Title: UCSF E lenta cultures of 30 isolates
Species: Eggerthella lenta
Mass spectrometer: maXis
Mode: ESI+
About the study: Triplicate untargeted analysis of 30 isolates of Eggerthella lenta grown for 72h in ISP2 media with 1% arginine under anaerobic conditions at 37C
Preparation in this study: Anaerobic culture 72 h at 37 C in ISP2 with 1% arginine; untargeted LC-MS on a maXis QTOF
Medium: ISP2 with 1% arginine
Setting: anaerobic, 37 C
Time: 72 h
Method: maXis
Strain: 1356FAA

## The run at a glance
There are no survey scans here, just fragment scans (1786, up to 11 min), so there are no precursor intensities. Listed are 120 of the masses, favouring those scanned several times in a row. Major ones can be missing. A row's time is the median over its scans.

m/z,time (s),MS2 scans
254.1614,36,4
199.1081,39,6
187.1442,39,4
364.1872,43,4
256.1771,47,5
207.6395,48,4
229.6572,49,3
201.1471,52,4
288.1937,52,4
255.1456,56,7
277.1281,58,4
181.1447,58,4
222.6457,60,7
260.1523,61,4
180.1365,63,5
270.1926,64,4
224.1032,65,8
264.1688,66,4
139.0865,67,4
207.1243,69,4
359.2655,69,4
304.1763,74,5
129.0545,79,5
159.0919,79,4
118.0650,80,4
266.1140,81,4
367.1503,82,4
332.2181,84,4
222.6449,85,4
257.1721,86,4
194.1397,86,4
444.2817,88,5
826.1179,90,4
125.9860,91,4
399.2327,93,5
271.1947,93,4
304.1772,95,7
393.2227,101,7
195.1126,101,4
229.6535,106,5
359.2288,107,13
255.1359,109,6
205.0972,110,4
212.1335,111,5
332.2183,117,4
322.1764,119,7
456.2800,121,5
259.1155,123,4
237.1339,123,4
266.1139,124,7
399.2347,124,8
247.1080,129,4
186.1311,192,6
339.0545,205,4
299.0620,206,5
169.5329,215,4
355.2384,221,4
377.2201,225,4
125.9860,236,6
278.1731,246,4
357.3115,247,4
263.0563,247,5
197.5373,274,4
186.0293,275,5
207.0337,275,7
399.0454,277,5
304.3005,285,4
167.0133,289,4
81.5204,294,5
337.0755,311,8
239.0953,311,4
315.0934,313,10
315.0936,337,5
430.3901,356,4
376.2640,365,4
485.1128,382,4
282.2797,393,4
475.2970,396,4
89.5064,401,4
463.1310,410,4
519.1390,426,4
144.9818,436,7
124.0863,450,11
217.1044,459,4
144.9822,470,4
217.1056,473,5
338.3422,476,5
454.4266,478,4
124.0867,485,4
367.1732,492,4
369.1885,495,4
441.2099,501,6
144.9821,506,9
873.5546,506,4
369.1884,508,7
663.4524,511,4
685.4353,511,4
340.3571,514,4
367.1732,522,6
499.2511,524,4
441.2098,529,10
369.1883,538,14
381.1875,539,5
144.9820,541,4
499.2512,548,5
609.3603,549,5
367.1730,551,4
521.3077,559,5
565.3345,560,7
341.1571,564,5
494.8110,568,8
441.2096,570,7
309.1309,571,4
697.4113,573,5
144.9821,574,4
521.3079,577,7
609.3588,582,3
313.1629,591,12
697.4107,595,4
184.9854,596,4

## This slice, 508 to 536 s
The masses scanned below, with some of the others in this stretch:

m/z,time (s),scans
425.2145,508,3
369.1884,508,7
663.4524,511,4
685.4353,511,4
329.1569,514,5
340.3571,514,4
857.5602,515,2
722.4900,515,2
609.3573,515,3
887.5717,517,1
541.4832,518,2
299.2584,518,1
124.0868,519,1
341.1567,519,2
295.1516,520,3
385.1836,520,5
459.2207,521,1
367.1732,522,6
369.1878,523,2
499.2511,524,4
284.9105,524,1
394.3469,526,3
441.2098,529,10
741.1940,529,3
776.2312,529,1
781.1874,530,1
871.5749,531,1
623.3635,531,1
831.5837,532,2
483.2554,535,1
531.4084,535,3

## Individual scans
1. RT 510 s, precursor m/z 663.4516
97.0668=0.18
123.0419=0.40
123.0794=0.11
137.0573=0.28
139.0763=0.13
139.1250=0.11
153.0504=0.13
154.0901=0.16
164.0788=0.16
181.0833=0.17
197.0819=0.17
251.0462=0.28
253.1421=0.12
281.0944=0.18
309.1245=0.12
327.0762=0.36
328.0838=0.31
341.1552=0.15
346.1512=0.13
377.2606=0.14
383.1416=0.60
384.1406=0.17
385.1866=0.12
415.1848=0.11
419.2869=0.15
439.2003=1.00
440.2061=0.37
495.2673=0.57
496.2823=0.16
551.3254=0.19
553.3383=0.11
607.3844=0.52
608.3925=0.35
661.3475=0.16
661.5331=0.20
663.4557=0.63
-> Composition C42H64O4P+; not identified further. This scan alone may not settle the call.

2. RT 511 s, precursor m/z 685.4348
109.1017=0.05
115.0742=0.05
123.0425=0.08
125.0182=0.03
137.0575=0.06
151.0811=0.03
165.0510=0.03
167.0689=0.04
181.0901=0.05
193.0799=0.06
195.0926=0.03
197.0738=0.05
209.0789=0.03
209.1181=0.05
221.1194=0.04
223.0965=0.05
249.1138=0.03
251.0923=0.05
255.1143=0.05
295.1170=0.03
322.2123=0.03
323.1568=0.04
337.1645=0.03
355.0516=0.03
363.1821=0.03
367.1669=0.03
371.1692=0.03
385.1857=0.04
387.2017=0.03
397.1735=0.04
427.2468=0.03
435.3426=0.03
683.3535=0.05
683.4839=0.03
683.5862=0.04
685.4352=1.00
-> Best ion formula, uncertain: C42H63NaO4P+. Another ion of the same compound would help confirm this.

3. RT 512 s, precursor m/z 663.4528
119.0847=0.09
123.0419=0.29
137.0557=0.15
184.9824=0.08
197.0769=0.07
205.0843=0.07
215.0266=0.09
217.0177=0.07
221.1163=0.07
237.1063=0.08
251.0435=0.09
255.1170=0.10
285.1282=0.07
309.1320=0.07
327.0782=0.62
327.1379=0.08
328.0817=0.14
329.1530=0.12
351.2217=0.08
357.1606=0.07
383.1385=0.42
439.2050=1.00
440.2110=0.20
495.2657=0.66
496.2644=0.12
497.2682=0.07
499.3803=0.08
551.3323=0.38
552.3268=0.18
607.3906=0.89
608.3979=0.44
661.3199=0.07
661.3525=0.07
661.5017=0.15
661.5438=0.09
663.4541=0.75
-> Tentative: Tris(2,4-di-tert-butylphenyl)phosphate (C42H63O4P, [M+H]+), CC(C)(C)c1ccc(OP(=O)(Oc2ccc(C(C)(C)C)cc2C(C)(C)C)Oc2ccc(C(C)(C)C)cc2C(C)(C)C)c(C(C)(C)C)c1, or a close isomer.
Assigned peaks: m/z 327.0782 C18H16O4P+; m/z 439.2050 C26H32O4P+; m/z 495.2657 C30H40O4P+ loss of C12H24; m/z 551.3323 C34H48O4P+ loss of C8H16; m/z 607.3906 C38H56O4P+ loss of C4H8; m/z 608.3979 C38H57O4P+•; m/z 663.4541 C42H64O4P+ (precursor)

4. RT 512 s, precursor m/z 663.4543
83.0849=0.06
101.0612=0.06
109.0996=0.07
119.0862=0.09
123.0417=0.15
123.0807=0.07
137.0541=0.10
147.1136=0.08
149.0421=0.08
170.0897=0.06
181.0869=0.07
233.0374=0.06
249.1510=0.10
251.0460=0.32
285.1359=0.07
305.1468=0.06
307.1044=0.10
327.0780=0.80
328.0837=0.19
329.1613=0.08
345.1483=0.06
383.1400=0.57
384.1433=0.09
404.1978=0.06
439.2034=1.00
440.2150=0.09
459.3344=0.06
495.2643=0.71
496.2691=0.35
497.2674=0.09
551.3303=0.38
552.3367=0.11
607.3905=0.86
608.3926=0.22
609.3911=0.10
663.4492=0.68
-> Formula C42H63O4P, ion [M+H]+. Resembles Tris(2,4-di-tert-butylphenyl)phosphate (CC(C)(C)c1ccc(OP(=O)(Oc2ccc(C(C)(C)C)cc2C(C)(C)C)Oc2ccc(C(C)(C)C)cc2C(C)(C)C)c(C(C)(C)C)c1) but not peak for peak; possibly an isomer.
Assigned peaks: m/z 327.0780 C18H16O4P+; m/z 383.1400 C22H24O4P+; m/z 439.2034 C26H32O4P+; m/z 495.2643 C30H40O4P+ loss of C12H24; m/z 551.3303 C34H48O4P+ loss of C8H16; m/z 552.3367 C34H49O4P+•; m/z 607.3905 C38H56O4P+ loss of C4H8; m/z 663.4492 C42H64O4P+ (precursor)

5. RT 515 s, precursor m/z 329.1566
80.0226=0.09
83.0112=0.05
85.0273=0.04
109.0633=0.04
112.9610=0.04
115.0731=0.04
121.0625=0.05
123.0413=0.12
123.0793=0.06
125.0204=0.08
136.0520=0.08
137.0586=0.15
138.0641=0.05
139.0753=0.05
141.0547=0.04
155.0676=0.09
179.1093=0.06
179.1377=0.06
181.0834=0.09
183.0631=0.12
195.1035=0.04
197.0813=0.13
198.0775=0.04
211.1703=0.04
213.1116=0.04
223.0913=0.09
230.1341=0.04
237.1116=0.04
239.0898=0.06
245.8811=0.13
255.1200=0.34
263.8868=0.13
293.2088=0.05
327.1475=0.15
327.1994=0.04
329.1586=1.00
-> Best ion formula, uncertain: C14H26NaO7+. Another ion of the same compound would help confirm this.
Assigned peaks: m/z 83.0112 C2H4NaO2+; m/z 109.0633 C5H10NaO+; m/z 121.0625 C6H10NaO+; m/z 123.0413 C5H8NaO2+; m/z 123.0793 C6H12NaO+; m/z 125.0204 C4H6NaO3+; m/z 136.0520 C8H8O2+•; m/z 137.0586 C6H10NaO2+ loss of C8H16O5; m/z 139.0753 C8H11O2+; m/z 141.0547 C7H9O3+; m/z 155.0676 C6H12NaO3+ loss of C8H14O4; m/z 181.0834 C8H14NaO3+ loss of C6H12O4; m/z 183.0631 C7H12NaO4+ loss of C7H14O3; m/z 211.1703 C13H23O2+ loss of CH3NaO5; m/z 213.1116 C11H17O4+; m/z 239.0898 C10H16NaO5+ loss of C4H10O2; m/z 255.1200 C11H20NaO5+ loss of C3H6O2; m/z 329.1586 C14H26NaO7+ (precursor)

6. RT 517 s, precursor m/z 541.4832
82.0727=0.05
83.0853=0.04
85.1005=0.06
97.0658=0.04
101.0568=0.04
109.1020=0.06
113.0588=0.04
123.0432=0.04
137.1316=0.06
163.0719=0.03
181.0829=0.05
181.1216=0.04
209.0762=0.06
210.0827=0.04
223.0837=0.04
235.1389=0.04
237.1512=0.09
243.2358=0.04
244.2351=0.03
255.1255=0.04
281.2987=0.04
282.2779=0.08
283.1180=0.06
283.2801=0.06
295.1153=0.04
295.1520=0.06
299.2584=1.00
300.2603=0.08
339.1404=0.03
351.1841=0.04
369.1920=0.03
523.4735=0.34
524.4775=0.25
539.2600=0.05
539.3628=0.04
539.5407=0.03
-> C33H65O5+; most likely C33H64O5 as [M+H]+. No structure assigned.
Assigned peaks: m/z 83.0853 C6H11+; m/z 85.1005 C6H13+; m/z 109.1020 C8H13+; m/z 181.1216 C11H17O2+; m/z 299.2584 C18H35O3+; m/z 523.4735 C33H63O4+ loss of H2O

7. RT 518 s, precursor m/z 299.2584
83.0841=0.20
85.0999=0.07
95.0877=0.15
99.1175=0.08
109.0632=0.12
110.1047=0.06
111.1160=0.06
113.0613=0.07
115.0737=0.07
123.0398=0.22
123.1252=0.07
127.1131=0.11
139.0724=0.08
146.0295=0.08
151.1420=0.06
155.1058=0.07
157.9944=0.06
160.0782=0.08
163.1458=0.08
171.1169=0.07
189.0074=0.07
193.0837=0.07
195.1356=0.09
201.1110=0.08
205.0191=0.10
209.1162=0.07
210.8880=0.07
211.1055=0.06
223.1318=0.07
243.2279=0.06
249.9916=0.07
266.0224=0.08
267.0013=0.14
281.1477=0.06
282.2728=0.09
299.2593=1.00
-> Best ion formula, uncertain: C18H35O3+. May be an in-source fragment.

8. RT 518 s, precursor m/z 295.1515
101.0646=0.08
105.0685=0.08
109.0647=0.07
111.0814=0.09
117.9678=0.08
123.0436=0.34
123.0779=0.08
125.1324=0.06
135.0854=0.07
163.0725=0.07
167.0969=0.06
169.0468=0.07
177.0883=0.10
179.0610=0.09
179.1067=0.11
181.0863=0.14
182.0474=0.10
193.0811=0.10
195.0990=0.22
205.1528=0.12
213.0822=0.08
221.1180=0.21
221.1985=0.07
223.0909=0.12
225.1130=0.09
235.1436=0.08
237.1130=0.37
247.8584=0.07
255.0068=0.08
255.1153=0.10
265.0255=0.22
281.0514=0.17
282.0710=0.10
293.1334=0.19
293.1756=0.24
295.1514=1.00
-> By mass alone: 125.1324 C9H17+, 111.0814 C7H11O+.

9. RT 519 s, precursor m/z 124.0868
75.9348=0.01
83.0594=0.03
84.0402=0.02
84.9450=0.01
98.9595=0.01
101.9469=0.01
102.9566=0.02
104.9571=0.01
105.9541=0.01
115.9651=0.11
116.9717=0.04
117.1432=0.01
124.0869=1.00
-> Best ion formula, uncertain: C6H10N3+.

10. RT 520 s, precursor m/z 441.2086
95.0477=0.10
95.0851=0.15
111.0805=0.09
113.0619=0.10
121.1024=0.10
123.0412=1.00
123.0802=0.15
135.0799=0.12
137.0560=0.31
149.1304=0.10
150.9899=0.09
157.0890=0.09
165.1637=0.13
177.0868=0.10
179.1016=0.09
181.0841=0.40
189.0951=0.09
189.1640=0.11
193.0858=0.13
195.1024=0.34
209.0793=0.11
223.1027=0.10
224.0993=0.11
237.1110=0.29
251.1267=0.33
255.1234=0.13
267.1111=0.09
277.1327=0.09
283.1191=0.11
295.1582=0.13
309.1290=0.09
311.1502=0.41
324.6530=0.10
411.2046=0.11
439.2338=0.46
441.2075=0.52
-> By mass alone: 165.1637 C12H21+, 121.1024 C9H13+, 95.0851 C7H11+.

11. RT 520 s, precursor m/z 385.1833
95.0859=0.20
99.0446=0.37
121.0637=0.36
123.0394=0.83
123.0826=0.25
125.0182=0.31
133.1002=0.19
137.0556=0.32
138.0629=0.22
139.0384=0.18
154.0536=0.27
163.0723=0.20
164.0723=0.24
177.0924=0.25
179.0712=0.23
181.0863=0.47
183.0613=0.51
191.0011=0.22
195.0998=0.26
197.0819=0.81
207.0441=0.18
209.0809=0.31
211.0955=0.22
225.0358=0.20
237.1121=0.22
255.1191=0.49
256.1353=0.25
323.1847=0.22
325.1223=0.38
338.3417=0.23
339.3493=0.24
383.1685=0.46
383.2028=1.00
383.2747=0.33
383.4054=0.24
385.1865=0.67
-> Likely siloxane background ion. This scan alone may not settle the call.

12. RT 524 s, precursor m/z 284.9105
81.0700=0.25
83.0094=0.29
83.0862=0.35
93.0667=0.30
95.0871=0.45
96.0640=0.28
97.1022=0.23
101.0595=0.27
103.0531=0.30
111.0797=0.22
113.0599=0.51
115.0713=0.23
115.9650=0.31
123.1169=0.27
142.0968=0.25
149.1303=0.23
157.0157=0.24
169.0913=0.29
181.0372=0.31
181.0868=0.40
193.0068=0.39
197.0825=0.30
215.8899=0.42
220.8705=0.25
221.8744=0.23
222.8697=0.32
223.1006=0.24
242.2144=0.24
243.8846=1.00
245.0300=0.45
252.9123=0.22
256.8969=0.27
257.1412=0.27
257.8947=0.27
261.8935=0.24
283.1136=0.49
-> By mass alone: 83.0862 C6H11+, 81.0700 C6H9+.

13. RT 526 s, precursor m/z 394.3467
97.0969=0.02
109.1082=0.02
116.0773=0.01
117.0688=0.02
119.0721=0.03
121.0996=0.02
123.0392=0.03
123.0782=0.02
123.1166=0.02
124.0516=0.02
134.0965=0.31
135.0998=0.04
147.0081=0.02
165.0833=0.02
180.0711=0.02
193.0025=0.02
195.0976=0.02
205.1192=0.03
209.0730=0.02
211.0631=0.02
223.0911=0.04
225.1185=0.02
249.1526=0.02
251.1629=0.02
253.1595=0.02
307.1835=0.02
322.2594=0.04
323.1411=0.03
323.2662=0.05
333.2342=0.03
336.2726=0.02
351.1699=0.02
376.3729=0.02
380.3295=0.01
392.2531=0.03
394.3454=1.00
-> C28H44N+; most likely C28H43N as [M+H]+. No structure assigned. Likely class: Benzene and substituted derivatives.
Assigned peaks: m/z 123.1166 C9H15+; m/z 134.0965 C9H12N+; m/z 380.3295 C27H42N+ loss of CH2; m/z 394.3454 C28H44N+ (precursor)

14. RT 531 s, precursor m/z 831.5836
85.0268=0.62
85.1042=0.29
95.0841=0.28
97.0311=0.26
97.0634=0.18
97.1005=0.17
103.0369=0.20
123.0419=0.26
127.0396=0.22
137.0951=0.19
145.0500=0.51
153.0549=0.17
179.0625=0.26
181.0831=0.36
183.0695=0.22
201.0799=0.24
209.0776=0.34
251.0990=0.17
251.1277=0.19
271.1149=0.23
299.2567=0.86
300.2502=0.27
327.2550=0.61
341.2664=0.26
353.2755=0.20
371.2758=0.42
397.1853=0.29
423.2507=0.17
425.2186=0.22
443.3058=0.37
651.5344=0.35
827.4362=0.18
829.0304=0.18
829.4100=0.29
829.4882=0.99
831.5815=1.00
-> By mass alone: 127.0396 C6H7O3+, 97.1005 C7H13+.

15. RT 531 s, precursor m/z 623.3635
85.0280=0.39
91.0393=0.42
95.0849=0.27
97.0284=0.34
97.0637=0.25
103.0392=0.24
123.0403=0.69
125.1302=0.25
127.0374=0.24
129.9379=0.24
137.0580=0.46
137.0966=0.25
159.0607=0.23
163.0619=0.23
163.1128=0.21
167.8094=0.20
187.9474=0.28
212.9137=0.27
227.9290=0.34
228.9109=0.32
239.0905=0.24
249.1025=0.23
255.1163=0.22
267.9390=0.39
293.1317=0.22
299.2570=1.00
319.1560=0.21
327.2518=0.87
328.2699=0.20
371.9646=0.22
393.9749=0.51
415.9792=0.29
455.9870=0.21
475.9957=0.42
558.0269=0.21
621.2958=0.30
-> Best ion formula, uncertain: C30H55O13+.

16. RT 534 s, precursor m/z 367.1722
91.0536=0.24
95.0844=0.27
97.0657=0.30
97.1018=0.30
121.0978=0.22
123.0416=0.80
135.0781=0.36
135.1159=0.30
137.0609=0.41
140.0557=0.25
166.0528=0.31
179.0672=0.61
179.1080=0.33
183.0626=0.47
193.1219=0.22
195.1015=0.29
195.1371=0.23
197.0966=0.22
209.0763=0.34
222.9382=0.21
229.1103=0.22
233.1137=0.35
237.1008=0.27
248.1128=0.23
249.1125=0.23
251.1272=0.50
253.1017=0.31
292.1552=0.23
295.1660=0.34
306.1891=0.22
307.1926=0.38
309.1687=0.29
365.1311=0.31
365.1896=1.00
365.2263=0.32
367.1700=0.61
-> Best ion formula, uncertain: C19H23N6S+. This scan alone may not settle the call.

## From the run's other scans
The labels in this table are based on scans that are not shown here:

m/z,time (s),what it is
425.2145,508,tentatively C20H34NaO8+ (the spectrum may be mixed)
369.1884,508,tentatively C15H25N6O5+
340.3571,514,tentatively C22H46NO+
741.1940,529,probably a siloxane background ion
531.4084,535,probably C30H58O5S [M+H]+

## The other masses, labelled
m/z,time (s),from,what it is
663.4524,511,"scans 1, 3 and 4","tentatively Tris(2,4-di-tert-butylphenyl)phosphate or an isomer, C42H63O4P [M+H]+, usually a lab contaminant"
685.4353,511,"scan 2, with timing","probably [M+Na]+ of the molecule that gives 663.4524 (tentatively Tris(2,4-di-tert-butylphenyl)phosphate or an isomer), usually a lab contaminant"
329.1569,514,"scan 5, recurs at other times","tentatively C14H26NaO7+ (perhaps background, or a peak's tail)"
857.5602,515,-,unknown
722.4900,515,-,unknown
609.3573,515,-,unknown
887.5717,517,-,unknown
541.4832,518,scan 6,probably C33H64O5 [M+H]+
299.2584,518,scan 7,tentatively C18H35O3+
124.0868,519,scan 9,tentatively C6H10N3+
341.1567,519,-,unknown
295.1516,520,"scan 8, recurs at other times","unknown (perhaps background, or a peak's tail)"
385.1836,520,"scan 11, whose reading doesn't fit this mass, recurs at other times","unknown (perhaps background, or a peak's tail)"
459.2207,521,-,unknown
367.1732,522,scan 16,tentatively C19H23N6S+
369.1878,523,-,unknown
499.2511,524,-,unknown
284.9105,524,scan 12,unknown
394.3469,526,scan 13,probably C28H43N [M+H]+
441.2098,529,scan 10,unknown
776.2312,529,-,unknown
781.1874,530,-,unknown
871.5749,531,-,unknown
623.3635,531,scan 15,tentatively C30H55O13+
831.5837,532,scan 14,unknown
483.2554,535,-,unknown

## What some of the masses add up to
- At 511 s, 2 masses probably come from one molecule, tentatively Tris(2,4-di-tert-butylphenyl)phosphate or an isomer (C42H63O4P), usually a lab contaminant: 663.4524 [M+H]+ and 685.4353 [M+Na]+.